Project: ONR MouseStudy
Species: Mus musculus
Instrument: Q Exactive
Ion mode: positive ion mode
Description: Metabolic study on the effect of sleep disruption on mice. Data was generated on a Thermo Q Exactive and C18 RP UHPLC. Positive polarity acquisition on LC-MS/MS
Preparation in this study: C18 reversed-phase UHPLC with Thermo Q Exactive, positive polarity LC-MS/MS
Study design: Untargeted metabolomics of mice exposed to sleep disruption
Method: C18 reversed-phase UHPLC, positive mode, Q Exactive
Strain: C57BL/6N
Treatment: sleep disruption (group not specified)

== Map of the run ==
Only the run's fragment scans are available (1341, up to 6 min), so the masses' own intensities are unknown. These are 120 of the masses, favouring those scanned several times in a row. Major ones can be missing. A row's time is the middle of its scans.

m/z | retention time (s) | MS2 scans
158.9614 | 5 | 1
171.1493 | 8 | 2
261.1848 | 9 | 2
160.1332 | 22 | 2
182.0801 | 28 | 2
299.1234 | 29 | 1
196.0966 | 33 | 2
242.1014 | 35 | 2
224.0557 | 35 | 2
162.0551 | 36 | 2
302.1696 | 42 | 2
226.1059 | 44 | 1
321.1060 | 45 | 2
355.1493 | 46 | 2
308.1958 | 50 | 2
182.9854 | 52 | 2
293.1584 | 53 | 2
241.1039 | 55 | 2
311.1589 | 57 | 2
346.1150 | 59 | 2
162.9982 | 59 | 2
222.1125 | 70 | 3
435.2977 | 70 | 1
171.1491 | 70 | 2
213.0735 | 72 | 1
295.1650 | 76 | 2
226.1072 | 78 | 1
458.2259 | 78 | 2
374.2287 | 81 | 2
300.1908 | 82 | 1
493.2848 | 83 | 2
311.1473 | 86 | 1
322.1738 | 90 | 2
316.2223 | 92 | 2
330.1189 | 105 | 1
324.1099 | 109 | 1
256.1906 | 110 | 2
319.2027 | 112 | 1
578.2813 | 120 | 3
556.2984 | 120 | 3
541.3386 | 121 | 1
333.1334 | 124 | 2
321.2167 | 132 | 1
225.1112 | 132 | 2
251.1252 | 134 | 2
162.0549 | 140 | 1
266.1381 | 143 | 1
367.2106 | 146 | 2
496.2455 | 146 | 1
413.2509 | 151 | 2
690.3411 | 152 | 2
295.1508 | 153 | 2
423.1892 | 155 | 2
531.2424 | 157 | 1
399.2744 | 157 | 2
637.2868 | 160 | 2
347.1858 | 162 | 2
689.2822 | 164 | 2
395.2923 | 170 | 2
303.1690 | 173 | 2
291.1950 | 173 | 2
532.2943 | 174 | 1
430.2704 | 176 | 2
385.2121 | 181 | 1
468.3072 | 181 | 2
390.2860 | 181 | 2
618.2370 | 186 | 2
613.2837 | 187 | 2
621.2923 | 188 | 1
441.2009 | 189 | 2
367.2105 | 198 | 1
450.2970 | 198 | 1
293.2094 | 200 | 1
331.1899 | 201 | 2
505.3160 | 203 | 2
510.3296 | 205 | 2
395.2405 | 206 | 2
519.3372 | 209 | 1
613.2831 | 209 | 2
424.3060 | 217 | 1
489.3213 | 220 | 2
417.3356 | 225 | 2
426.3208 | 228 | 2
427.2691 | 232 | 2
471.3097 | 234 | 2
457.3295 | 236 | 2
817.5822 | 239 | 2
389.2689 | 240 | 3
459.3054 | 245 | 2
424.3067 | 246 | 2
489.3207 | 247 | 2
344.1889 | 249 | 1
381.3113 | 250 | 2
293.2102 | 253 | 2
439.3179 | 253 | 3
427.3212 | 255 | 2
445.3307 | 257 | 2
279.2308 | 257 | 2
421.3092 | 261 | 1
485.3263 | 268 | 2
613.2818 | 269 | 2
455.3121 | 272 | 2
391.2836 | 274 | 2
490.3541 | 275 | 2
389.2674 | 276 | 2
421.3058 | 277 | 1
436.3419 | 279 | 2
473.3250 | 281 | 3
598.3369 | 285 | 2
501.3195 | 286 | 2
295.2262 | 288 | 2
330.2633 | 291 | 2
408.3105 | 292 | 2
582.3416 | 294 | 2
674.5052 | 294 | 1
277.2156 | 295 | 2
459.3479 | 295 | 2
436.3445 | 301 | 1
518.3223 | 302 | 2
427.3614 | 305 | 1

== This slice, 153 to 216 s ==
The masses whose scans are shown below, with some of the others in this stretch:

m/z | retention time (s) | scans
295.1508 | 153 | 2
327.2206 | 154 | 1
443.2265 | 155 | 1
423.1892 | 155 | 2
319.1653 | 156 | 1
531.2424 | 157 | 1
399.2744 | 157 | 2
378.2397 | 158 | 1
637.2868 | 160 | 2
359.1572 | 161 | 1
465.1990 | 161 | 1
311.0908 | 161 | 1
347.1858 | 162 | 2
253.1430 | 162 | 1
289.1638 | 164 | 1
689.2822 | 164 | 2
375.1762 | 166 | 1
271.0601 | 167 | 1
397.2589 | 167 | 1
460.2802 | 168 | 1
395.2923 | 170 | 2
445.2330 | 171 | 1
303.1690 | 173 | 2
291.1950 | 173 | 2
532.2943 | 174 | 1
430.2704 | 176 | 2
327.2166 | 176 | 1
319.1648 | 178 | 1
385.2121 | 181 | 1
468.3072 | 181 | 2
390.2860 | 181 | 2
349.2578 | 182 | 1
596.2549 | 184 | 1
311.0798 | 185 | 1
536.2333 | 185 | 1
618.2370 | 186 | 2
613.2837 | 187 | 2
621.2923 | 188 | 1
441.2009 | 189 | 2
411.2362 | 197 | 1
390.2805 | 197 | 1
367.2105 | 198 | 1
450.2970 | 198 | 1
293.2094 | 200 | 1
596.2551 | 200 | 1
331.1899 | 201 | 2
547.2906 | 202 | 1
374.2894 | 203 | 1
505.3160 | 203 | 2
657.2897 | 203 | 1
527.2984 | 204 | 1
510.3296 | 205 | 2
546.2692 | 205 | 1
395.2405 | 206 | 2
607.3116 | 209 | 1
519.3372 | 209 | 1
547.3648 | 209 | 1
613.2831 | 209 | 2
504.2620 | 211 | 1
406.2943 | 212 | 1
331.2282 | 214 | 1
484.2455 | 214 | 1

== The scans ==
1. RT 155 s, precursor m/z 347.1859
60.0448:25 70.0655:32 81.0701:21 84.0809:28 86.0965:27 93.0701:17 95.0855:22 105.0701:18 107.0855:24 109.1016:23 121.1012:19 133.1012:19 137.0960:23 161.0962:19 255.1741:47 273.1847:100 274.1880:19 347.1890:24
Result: Candidate ion formulas, none certain: C21H23N4O+ 0.51. Top candidate: [M+H]+ of C21H22N4O. If C21H23N4O+: assigned ions: 161.0962 C11H13O+, 137.0960 C9H13O+, 133.1012 C10H13+, 109.1016 C8H13+, 107.0855 C8H11+, 105.0701 C8H9+, 95.0855 C7H11+, 93.0701 C7H9+, 86.0965 C5H12N+, 84.0809 C5H10N+, 81.0701 C6H9+, 70.0655 C4H8N+, 60.0448 C2H6NO+. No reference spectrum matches.

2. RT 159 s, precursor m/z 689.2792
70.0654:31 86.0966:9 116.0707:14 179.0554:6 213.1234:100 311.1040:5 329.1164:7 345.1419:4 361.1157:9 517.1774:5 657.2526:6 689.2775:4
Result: Low-mass fragments fit 116.0707 C5H10NO2+, 86.0966 C5H12N+, 70.0654 C4H8N+. Often a marker: 70.0654 (proline immonium); isomers are possible. Candidate ion formulas, none certain: C27H49N2O16S+ 0.13. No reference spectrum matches.

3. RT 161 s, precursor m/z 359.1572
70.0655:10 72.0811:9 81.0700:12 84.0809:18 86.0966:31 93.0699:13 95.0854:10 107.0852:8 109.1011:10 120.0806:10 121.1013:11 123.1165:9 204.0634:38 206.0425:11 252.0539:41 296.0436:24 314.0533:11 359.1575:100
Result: C17H24N2NaO5+; most likely C17H24N2O5 as [M+Na]+. No structure assigned. A better scan would help confirm this. Confidence 0.73.
Assigned peaks: 359.1575: C17H24N2NaO5+ (precursor) | 206.0425: C8H9NNaO4+ | 204.0634: C9H11NNaO3+ | 123.1165: C9H15+ | 120.0806: C8H10N+ | 109.1011: C8H13+ | 107.0852: C8H11+ | 95.0854: C7H11+ | 93.0699: C7H9+ | 86.0966: C5H12N+ | 84.0809: C5H10N+ | 81.0700: C6H9+ | 72.0811: C4H10N+ | 70.0655: C4H8N+

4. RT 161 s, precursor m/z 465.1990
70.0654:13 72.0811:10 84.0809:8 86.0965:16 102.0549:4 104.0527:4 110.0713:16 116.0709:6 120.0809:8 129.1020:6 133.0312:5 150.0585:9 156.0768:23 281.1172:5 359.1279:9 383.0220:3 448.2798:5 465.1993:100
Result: Tentative composition C24H30N2NaO6+. This ion alone may not settle the call. Confidence 0.87.
Assigned peaks: 465.1993: C24H30N2NaO6+ (precursor) | 281.1172: C18H17O3+ | 129.1020: C6H13N2O+ | 120.0809: C8H10N+ | 116.0709: C5H10NO2+ | 102.0549: C4H8NO2+ | 86.0965: C5H12N+ | 84.0809: C5H10N+ | 72.0811: C4H10N+ | 70.0654: C4H8N+

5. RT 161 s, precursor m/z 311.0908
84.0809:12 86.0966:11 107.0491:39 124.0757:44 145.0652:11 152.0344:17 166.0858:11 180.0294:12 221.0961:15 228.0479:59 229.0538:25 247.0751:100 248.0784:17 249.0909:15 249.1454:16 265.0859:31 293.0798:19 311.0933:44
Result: Mass differences fit H2O to 293.0798, CH2O2 to 265.0859, CH2O2 + H2O to 247.0751. Low-mass fragments fit 86.0966 C5H12N+, 84.0809 C5H10N+. No formula scored well. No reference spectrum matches.

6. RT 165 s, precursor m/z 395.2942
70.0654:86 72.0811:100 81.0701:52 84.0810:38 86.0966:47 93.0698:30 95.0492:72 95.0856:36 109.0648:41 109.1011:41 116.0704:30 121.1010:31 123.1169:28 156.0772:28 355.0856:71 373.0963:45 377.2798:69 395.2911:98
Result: Tentative composition C22H39N2O4+. Confidence 0.72.
Assigned peaks: 395.2911: C22H39N2O4+ (precursor) | 377.2798: C22H37N2O3+ loss of H2O | 123.1169: C9H15+ | 116.0704: C5H10NO2+ | 109.1011: C8H13+ | 109.0648: C7H9O+ | 95.0856: C7H11+ | 95.0492: C6H7O+ | 93.0698: C7H9+ | 86.0966: C5H12N+ | 84.0810: C5H10N+ | 81.0701: C6H9+ | 72.0811: C4H10N+ | 70.0654: C4H8N+

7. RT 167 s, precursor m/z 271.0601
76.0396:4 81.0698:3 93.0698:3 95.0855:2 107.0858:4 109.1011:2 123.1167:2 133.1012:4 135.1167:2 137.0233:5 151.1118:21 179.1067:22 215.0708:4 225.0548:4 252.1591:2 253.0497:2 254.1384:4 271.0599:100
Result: Composition C15H11O5+; not identified further. A better scan would help confirm this.

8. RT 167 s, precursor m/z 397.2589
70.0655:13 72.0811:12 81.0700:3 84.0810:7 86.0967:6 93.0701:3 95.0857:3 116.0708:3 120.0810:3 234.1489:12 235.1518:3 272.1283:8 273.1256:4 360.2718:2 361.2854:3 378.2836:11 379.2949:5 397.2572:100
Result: Low-mass fragments fit 120.0810 C8H10N+, 116.0708 C5H10NO2+, 95.0857 C7H11+, 93.0701 C7H9+, 86.0967 C5H12N+, 84.0810 C5H10N+, 81.0700 C6H9+, 72.0811 C4H10N+, 70.0655 C4H8N+. Often a marker: 120.0810 (phenylalanine immonium), 86.0967 (leucine or isoleucine immonium), 84.0810 (lysine or pipecolate immonium); isomers are possible. Candidate ion formulas, none certain: C23H33N4O2+ 0.10. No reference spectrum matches.

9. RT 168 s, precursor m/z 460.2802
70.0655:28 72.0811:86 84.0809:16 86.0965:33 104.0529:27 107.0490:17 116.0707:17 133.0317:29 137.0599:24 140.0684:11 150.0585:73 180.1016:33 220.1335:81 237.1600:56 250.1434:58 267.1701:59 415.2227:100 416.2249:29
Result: Mass differences fit C2H7N to 415.2227. Low-mass fragments fit 116.0707 C5H10NO2+, 86.0965 C5H12N+, 84.0809 C5H10N+, 72.0811 C4H10N+, 70.0655 C4H8N+. Often a marker: 86.0965 (leucine or isoleucine immonium), 84.0809 (lysine or pipecolate immonium), 70.0655 (proline immonium); isomers are possible. No formula scored well. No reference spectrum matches.

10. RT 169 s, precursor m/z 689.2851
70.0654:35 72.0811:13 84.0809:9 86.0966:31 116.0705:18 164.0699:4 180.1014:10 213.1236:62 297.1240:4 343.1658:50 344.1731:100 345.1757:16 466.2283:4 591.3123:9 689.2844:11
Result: Low-mass fragments fit 116.0705 C5H10NO2+, 86.0966 C5H12N+, 84.0809 C5H10N+, 72.0811 C4H10N+, 70.0654 C4H8N+. Often a marker: 86.0966 (leucine or isoleucine immonium), 70.0654 (proline immonium); isomers are possible. No formula scored well. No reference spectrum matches.

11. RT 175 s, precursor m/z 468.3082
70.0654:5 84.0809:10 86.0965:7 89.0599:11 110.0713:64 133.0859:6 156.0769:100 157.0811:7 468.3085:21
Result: Tentative composition C24H42N3O6+. A better scan would help confirm this. Confidence 0.72.
Assigned peaks: 468.3085: C24H42N3O6+ (precursor) | 156.0769: C6H10N3O2+ | 110.0713: C5H8N3+ | 86.0965: C5H12N+ | 84.0809: C5H10N+ | 70.0654: C4H8N+

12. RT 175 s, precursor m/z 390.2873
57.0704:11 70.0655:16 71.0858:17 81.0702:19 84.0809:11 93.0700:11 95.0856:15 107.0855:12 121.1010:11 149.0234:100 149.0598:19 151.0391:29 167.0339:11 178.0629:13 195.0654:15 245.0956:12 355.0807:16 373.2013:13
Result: Tentative composition C20H40NO6+. A better scan would help confirm this. Confidence 0.69.
Assigned peaks: 195.0654: C10H11O4+ | 178.0629: C10H10O3+• | 167.0339: C8H7O4+ | 151.0391: C8H7O3+ | 149.0598: C9H9O2+ | 149.0234: C8H5O3+ | 107.0855: C8H11+ | 95.0856: C7H11+ | 93.0700: C7H9+ | 81.0702: C6H9+ | 71.0858: C5H11+ | 57.0704: C4H9+

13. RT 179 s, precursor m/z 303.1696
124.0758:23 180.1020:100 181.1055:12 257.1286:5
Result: Tentative composition C17H23N2O3+. Confidence 0.53.
Assigned peaks: 257.1286: C15H17N2O2+ loss of C2H6O | 180.1020: C10H14NO2+ | 124.0758: C7H10NO+

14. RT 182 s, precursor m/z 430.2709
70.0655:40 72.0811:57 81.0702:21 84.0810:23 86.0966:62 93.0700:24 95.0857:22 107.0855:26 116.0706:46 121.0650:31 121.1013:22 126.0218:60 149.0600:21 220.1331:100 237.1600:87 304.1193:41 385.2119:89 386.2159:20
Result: Mass differences fit C2H7N to 385.2119. Low-mass fragments fit 116.0706 C5H10NO2+, 107.0855 C8H11+, 95.0857 C7H11+, 93.0700 C7H9+, 86.0966 C5H12N+, 84.0810 C5H10N+, 81.0702 C6H9+, 72.0811 C4H10N+, 70.0655 C4H8N+. Often a marker: 86.0966 (leucine or isoleucine immonium), 84.0810 (lysine or pipecolate immonium), 70.0655 (proline immonium); isomers are possible. Candidate ion formulas, none certain: C22H41NO5P+ 0.12. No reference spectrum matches.

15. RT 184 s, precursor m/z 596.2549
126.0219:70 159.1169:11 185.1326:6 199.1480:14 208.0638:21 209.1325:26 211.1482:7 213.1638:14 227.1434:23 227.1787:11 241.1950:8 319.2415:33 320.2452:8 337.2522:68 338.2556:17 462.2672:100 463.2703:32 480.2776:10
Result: Tentatively 3-Sulfocholyltaurine, CC(CCC(=O)NCCS(=O)(=O)O)C1CCC2C3C(O)CC4CC(OS(=O)(=O)O)CCC4(C)C3CC(O)C12C or a related isomer (C26H45NO10S2, [M+H]+). Confidence 0.52.
Candidates for C26H45NO10S2 [M+H]+, with the chance of each: 3-Sulfocholyltaurine, CC(CCC(=O)NCCS(=O)(=O)O)C1CCC2C3C(O)CC4CC(OS(=O)(=O)O)CCC4(C)C3CC(O)C12C: 0.40 | CC(CCC(=O)NCCS(=O)(=O)O)C1CCC2C3C(OS(=O)(=O)O)CC4CC(O)CCC4(C)C3CC(O)C12C: 0.13 | CC(CCC(=O)NCCS(=O)(=O)O)C1CCC2C3C(OS(=O)(=O)O)C(O)C4CC(O)CCC4(C)C3CCC12C: 0.06 | none of these: 0.41
Assigned peaks: 480.2776: C22H42NO10+ | 462.2672: C22H40NO9+ | 337.2522: C24H33O+ | 319.2415: C24H31+ | 241.1950: C18H25+ | 227.1787: C17H23+ | 227.1434: C16H19O+ | 213.1638: C16H21+ | 211.1482: C16H19+ | 209.1325: C16H17+ | 208.0638: C7H14NO4S+ | 199.1480: C15H19+ | 185.1326: C14H17+ | 159.1169: C12H15+ | 126.0219: C2H8NO3S+

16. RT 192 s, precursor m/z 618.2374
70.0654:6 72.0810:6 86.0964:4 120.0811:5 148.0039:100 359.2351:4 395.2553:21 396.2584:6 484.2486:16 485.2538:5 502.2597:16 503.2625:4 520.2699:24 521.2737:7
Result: Appears at about the same time as scan 15, and the two masses fit one molecule, C26H45NO10S2, as [M+H]+ there and [M+Na]+ here. Tentatively 3-Sulfocholyltaurine, CC(CCC(=O)NCCS(=O)(=O)O)C1CCC2C3C(O)CC4CC(OS(=O)(=O)O)CCC4(C)C3CC(O)C12C or a related isomer (C26H45NO10S2, [M+Na]+). Confidence 0.52. Class: Steroids and steroid derivatives.
Candidates for C26H45NO10S2 [M+Na]+, with the chance of each: 3-Sulfocholyltaurine, CC(CCC(=O)NCCS(=O)(=O)O)C1CCC2C3C(O)CC4CC(OS(=O)(=O)O)CCC4(C)C3CC(O)C12C: 0.14 | CC(CCC(=O)NCCS(=O)(=O)O)C1CCC2C3C(OS(=O)(=O)O)CC4CC(O)CCC4(C)C3CC(O)C12C: 0.09 | CC(CCC(=O)NCCS(=O)(=O)O)C1CCC2C3C(OS(=O)(=O)O)C(O)C4CC(O)CCC4(C)C3CCC12C: 0.07 | none of these: 0.70
Assigned peaks: 520.2699: C26H43NNaO6S+ loss of H2O4S | 120.0811: C8H10N+ | 86.0964: C5H12N+ | 72.0810: C4H10N+ | 70.0654: C4H8N+

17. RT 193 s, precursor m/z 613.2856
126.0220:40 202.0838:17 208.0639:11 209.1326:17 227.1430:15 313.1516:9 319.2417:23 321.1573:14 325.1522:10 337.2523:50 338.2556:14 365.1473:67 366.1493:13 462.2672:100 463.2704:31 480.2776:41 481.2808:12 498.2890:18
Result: Comes out with scan 15, and together they fit one molecule, C26H45NO10S2, as [M+H]+ there and [M+NH4]+ here. So this ion is probably C26H49N2O10S2+.
Assigned peaks: 498.2890: C23H48NO6S2+ | 480.2776: C22H42NO10+ | 462.2672: C22H40NO9+ | 365.1473: C16H29O5S2+ | 227.1430: C16H19O+ | 208.0639: C7H14NO4S+ | 126.0220: C2H8NO3S+

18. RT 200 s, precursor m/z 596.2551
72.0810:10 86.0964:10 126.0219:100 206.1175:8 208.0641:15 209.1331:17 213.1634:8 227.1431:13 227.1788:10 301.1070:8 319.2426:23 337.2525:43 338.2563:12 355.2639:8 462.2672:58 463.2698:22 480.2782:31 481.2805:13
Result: Tentatively 3-Sulfocholyltaurine, CC(CCC(=O)NCCS(=O)(=O)O)C1CCC2C3C(O)CC4CC(OS(=O)(=O)O)CCC4(C)C3CC(O)C12C or a related isomer (C26H45NO10S2, [M+H]+). Confidence 0.51. Class: Steroids and steroid derivatives.
Candidates for C26H45NO10S2 [M+H]+, with the chance of each: 3-Sulfocholyltaurine, CC(CCC(=O)NCCS(=O)(=O)O)C1CCC2C3C(O)CC4CC(OS(=O)(=O)O)CCC4(C)C3CC(O)C12C: 0.13 | CC(CCC(=O)NCCS(=O)(=O)O)C1CCC2C3C(OS(=O)(=O)O)CC4CC(O)CCC4(C)C3CC(O)C12C: 0.06 | CC(CCC(=O)NCCS(=O)(=O)O)C1CCC2C3C(OS(=O)(=O)O)C(O)C4CC(O)CCC4(C)C3CCC12C: 0.03 | none of these: 0.78
Assigned peaks: 462.2672: C22H40NO9+ | 355.2639: C24H35O2+ | 337.2525: C24H33O+ | 319.2426: C24H31+ | 227.1788: C17H23+ | 227.1431: C16H19O+ | 213.1634: C16H21+ | 209.1331: C16H17+ | 208.0641: C7H14NO4S+ | 206.1175: C12H16NO2+ | 126.0219: C2H8NO3S+ | 86.0964: C5H12N+ | 72.0810: C4H10N+

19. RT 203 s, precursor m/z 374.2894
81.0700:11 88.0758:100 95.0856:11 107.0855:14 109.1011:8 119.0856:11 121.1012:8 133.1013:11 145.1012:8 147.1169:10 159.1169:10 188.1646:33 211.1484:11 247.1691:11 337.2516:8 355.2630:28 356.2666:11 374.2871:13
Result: Tentative composition C20H40NO5+. A better scan would help confirm this. Confidence 0.56.
Assigned peaks: 374.2871: C20H40NO5+ (precursor) | 188.1646: C10H22NO2+ | 159.1169: C12H15+ | 147.1169: C11H15+ | 145.1012: C11H13+ | 133.1013: C10H13+ | 119.0856: C9H11+ | 109.1011: C8H13+ | 107.0855: C8H11+ | 95.0856: C7H11+ | 88.0758: C4H10NO+ | 81.0700: C6H9+

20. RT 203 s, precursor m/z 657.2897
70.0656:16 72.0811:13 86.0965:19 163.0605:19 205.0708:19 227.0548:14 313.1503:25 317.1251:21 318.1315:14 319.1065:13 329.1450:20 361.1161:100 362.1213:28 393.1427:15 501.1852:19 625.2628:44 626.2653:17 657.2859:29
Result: C34H42N4NaO8+; most likely C34H42N4O8 as [M+Na]+. No structure assigned. Confidence 0.81. Class: Tetrapyrroles and derivatives.
Candidates for C34H42N4O8 [M+Na]+, with the chance of each: CCC1=C(C)C(Cc2[nH]c(C3c4[nH]c(CC5NC(=O)C(C)=C5CCO)c(C)c4C(=O)C3C(=O)OC)c(CCC(=O)O)c2C)NC1=O (in silico): 0.16 | none of these: 0.84
Assigned peaks: 657.2859: C34H42N4NaO8+ (precursor) | 625.2628: C33H38N4NaO7+ loss of CH4O | 501.1852: C28H30NaO7+ | 86.0965: C5H12N+ | 72.0811: C4H10N+ | 70.0656: C4H8N+

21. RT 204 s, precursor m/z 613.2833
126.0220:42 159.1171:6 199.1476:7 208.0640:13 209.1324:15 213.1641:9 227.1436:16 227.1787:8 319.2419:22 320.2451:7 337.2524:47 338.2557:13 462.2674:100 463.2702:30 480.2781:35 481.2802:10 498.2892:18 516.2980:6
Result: Tentatively 3-Sulfocholyltaurine, CC(CCC(=O)NCCS(=O)(=O)O)C1CCC2C3C(O)CC4CC(OS(=O)(=O)O)CCC4(C)C3CC(O)C12C or a related isomer (C26H45NO10S2, [M+NH4]+). Confidence 0.52. Class: Steroids and steroid derivatives.
Candidates for C26H45NO10S2 [M+NH4]+, with the chance of each: 3-Sulfocholyltaurine, CC(CCC(=O)NCCS(=O)(=O)O)C1CCC2C3C(O)CC4CC(OS(=O)(=O)O)CCC4(C)C3CC(O)C12C: 0.28 | CC(CCC(=O)NCCS(=O)(=O)O)C1CCC2C3C(OS(=O)(=O)O)CC4CC(O)CCC4(C)C3CC(O)C12C: 0.14 | CC(CCC(=O)NCCS(=O)(=O)O)C1CCC2C3C(O)CC4CC(O)CCC4(C)C3CC(OS(=O)(=O)O)C12C (in silico): 0.03 | none of these: 0.55
Assigned peaks: 516.2980: C26H46NO7S+ loss of H3NO3S | 498.2892: C23H48NO6S2+ | 227.1787: C17H23+ | 227.1436: C16H19O+ | 213.1641: C16H21+ | 208.0640: C7H14NO4S+ | 199.1476: C15H19+ | 159.1171: C12H15+ | 126.0220: C2H8NO3S+

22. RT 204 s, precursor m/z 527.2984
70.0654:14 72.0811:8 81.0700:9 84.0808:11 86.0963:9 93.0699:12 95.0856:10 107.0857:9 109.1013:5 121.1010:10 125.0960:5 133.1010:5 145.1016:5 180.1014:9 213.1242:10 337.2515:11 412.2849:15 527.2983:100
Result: Low-mass fragments fit 145.1016 C11H13+, 133.1010 C10H13+, 109.1013 C8H13+, 107.0857 C8H11+, 95.0856 C7H11+, 93.0699 C7H9+, 86.0963 C5H12N+, 84.0808 C5H10N+, 81.0700 C6H9+, 72.0811 C4H10N+, 70.0654 C4H8N+. Often a marker: 86.0963 (leucine or isoleucine immonium), 84.0808 (lysine or pipecolate immonium), 70.0654 (proline immonium); isomers are possible. No formula scored well. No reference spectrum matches.

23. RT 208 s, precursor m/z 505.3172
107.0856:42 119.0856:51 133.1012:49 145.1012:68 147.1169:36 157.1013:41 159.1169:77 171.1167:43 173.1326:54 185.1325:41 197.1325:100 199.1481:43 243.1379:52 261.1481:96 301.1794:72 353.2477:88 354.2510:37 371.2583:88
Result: C29H45O7+; most likely C29H44O7 as [M+H]+. No structure assigned. Confidence 0.70.
Candidates for C29H44O7 [M+H]+, with the chance of each: COC(=O)CCC(C)C1CCC2C3C(OC(C)=O)CC4CC(OC(C)=O)CCC4(C)C3CC(=O)C12C: 0.05 | COC(=O)CCC(C)C1CCC2C3C(OC(C)=O)CC4C(OC(C)=O)C(=O)CCC4(C)C3CCC12C: 0.04 | COC(=O)CCC(C)C1CCC2C3CCC4CC(OC(C)=O)CCC4(C)C3C(=O)C(OC(C)=O)C12C: 0.04 | none of these: 0.87
Assigned peaks: 371.2583: C24H35O3+ | 353.2477: C24H33O2+ | 301.1794: C19H25O3+ | 261.1481: C16H21O3+ | 243.1379: C16H19O2+ | 199.1481: C15H19+ | 197.1325: C15H17+ | 185.1325: C14H17+ | 173.1326: C13H17+ | 171.1167: C13H15+ | 159.1169: C12H15+ | 157.1013: C12H13+ | 147.1169: C11H15+ | 145.1012: C11H13+ | 133.1012: C10H13+ | 119.0856: C9H11+ | 107.0856: C8H11+

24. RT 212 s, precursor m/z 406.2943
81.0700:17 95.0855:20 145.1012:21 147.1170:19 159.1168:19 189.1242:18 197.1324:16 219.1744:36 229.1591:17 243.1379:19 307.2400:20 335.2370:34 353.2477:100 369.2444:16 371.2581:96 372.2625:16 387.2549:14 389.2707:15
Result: C24H40NO4+; most likely C24H36O4 as [M+NH4]+. No structure assigned. A better scan would help confirm this. Confidence 0.89.
Candidates for C24H36O4 [M+NH4]+, with the chance of each: 3,12-Diketocholanic acid, CC(CCC(=O)O)C1CCC2C3CCC4CC(=O)CCC4(C)C3CC(=O)C12C: 0.39 | 3,6-Diketocholanic acid, CC(CCC(=O)O)C1CCC2C3CC(=O)C4CC(=O)CCC4(C)C3CCC12C: 0.05 | none of these: 0.56
Assigned peaks: 389.2707: C24H37O4+ loss of NH3 | 371.2581: C24H35O3+ loss of H2O + NH3 | 353.2477: C24H33O2+ loss of 2 H2O + NH3 | 335.2370: C24H31O+ | 307.2400: C23H31+ | 229.1591: C16H21O+ | 219.1744: C15H23O+ | 197.1324: C15H17+ | 159.1168: C12H15+ | 147.1170: C11H15+ | 145.1012: C11H13+ | 95.0855: C7H11+ | 81.0700: C6H9+

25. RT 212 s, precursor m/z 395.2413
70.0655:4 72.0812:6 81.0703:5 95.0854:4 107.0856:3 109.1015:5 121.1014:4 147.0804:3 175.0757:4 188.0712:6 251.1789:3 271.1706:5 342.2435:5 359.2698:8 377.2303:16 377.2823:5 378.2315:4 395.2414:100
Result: Mass differences fit H2O to 377.2303. Low-mass fragments fit 109.1015 C8H13+, 107.0856 C8H11+, 95.0854 C7H11+, 81.0703 C6H9+, 72.0812 C4H10N+, 70.0655 C4H8N+. Often a marker: 70.0655 (proline immonium); isomers are possible. No formula scored well. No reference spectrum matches.

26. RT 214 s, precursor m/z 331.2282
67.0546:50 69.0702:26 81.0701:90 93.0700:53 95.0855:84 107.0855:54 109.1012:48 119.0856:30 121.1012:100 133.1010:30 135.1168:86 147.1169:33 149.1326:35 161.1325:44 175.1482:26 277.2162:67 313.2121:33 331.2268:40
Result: Composition C21H31O3+; not identified further. Confidence 0.99.
Assigned peaks: 331.2268: C21H31O3+ (precursor) | 277.2162: C18H29O2+ loss of C3H2O | 175.1482: C13H19+ | 161.1325: C12H17+ | 149.1326: C11H17+ | 147.1169: C11H15+ | 135.1168: C10H15+ | 133.1010: C10H13+ | 119.0856: C9H11+ | 109.1012: C8H13+ | 107.0855: C8H11+ | 95.0855: C7H11+ | 93.0700: C7H9+ | 81.0701: C6H9+ | 69.0702: C5H9+ | 67.0546: C5H7+

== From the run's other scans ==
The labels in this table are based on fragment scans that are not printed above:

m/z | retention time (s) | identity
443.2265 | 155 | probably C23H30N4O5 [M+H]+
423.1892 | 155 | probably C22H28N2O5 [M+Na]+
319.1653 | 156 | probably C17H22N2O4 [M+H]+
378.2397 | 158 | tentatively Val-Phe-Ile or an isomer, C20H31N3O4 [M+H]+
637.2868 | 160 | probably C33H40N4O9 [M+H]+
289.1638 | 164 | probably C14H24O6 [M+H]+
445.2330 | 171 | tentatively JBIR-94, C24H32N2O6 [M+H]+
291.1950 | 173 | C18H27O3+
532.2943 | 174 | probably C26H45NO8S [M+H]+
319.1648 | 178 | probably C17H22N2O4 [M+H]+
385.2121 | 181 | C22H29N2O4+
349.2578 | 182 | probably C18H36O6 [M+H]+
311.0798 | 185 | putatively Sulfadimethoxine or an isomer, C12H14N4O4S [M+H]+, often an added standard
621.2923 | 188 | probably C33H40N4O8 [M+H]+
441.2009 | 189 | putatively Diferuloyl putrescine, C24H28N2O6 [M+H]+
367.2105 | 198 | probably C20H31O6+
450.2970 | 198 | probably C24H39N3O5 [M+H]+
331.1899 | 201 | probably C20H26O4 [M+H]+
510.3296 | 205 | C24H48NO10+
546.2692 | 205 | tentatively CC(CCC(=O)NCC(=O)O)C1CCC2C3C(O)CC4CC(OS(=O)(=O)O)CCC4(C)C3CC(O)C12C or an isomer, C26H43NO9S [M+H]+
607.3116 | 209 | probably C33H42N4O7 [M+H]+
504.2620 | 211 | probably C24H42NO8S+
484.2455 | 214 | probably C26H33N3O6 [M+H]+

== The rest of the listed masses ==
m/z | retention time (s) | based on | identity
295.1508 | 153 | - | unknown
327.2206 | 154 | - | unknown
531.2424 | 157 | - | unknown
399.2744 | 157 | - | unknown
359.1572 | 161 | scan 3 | probably C17H24N2O5 [M+Na]+
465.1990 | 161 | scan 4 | tentatively C24H30N2NaO6+
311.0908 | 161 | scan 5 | unknown
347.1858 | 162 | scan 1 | unknown
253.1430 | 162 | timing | probably [M+H-2H2O]+ of the molecule that gives 289.1638 (C14H24O6)
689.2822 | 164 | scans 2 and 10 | unknown
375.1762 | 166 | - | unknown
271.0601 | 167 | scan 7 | probably C15H11O5+
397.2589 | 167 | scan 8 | unknown
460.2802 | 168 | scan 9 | unknown
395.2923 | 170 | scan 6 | tentatively C22H39N2O4+
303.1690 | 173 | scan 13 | tentatively C17H23N2O3+
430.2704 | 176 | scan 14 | unknown
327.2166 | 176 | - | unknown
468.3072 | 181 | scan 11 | tentatively C24H42N3O6+
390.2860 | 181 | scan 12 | tentatively C20H40NO6+
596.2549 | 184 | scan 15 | tentatively 3-Sulfocholyltaurine or an isomer, C26H45NO10S2 [M+H]+
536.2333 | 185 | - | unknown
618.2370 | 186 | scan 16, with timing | probably [M+Na]+ of the molecule that gives 596.2549 (tentatively 3-Sulfocholyltaurine or an isomer)
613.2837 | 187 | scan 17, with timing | probably [M+NH4]+ of the molecule that gives 596.2549 (tentatively 3-Sulfocholyltaurine or an isomer)
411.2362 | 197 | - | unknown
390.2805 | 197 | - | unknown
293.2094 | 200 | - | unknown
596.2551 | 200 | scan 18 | tentatively 3-Sulfocholyltaurine or an isomer, C26H45NO10S2 [M+H]+
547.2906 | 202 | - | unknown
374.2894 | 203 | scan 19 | tentatively C20H40NO5+
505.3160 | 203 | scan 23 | probably C29H44O7 [M+H]+
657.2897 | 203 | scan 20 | probably C34H42N4O8 [M+Na]+
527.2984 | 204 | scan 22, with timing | probably [M+Na]+ of the molecule that gives 505.3160 (C29H44O7)
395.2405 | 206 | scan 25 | unknown
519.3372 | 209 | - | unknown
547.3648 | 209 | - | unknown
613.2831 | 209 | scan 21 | tentatively 3-Sulfocholyltaurine or an isomer, C26H45NO10S2 [M+NH4]+
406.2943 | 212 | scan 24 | probably C24H36O4 [M+NH4]+
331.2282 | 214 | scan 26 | C21H31O3+

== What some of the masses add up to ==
- At 164 s, 2 masses probably come from one molecule, C14H24O6: 289.1638 [M+H]+ and 253.1430 [M+H-2H2O]+.
- At 184 s, 3 masses probably come from one molecule, tentatively 3-Sulfocholyltaurine or an isomer (C26H45NO10S2): 596.2549 [M+H]+, 618.2370 [M+Na]+ and 613.2837 [M+NH4]+.
- At 203 s, 2 masses probably come from one molecule, C29H44O7: 505.3160 [M+H]+ and 527.2984 [M+Na]+.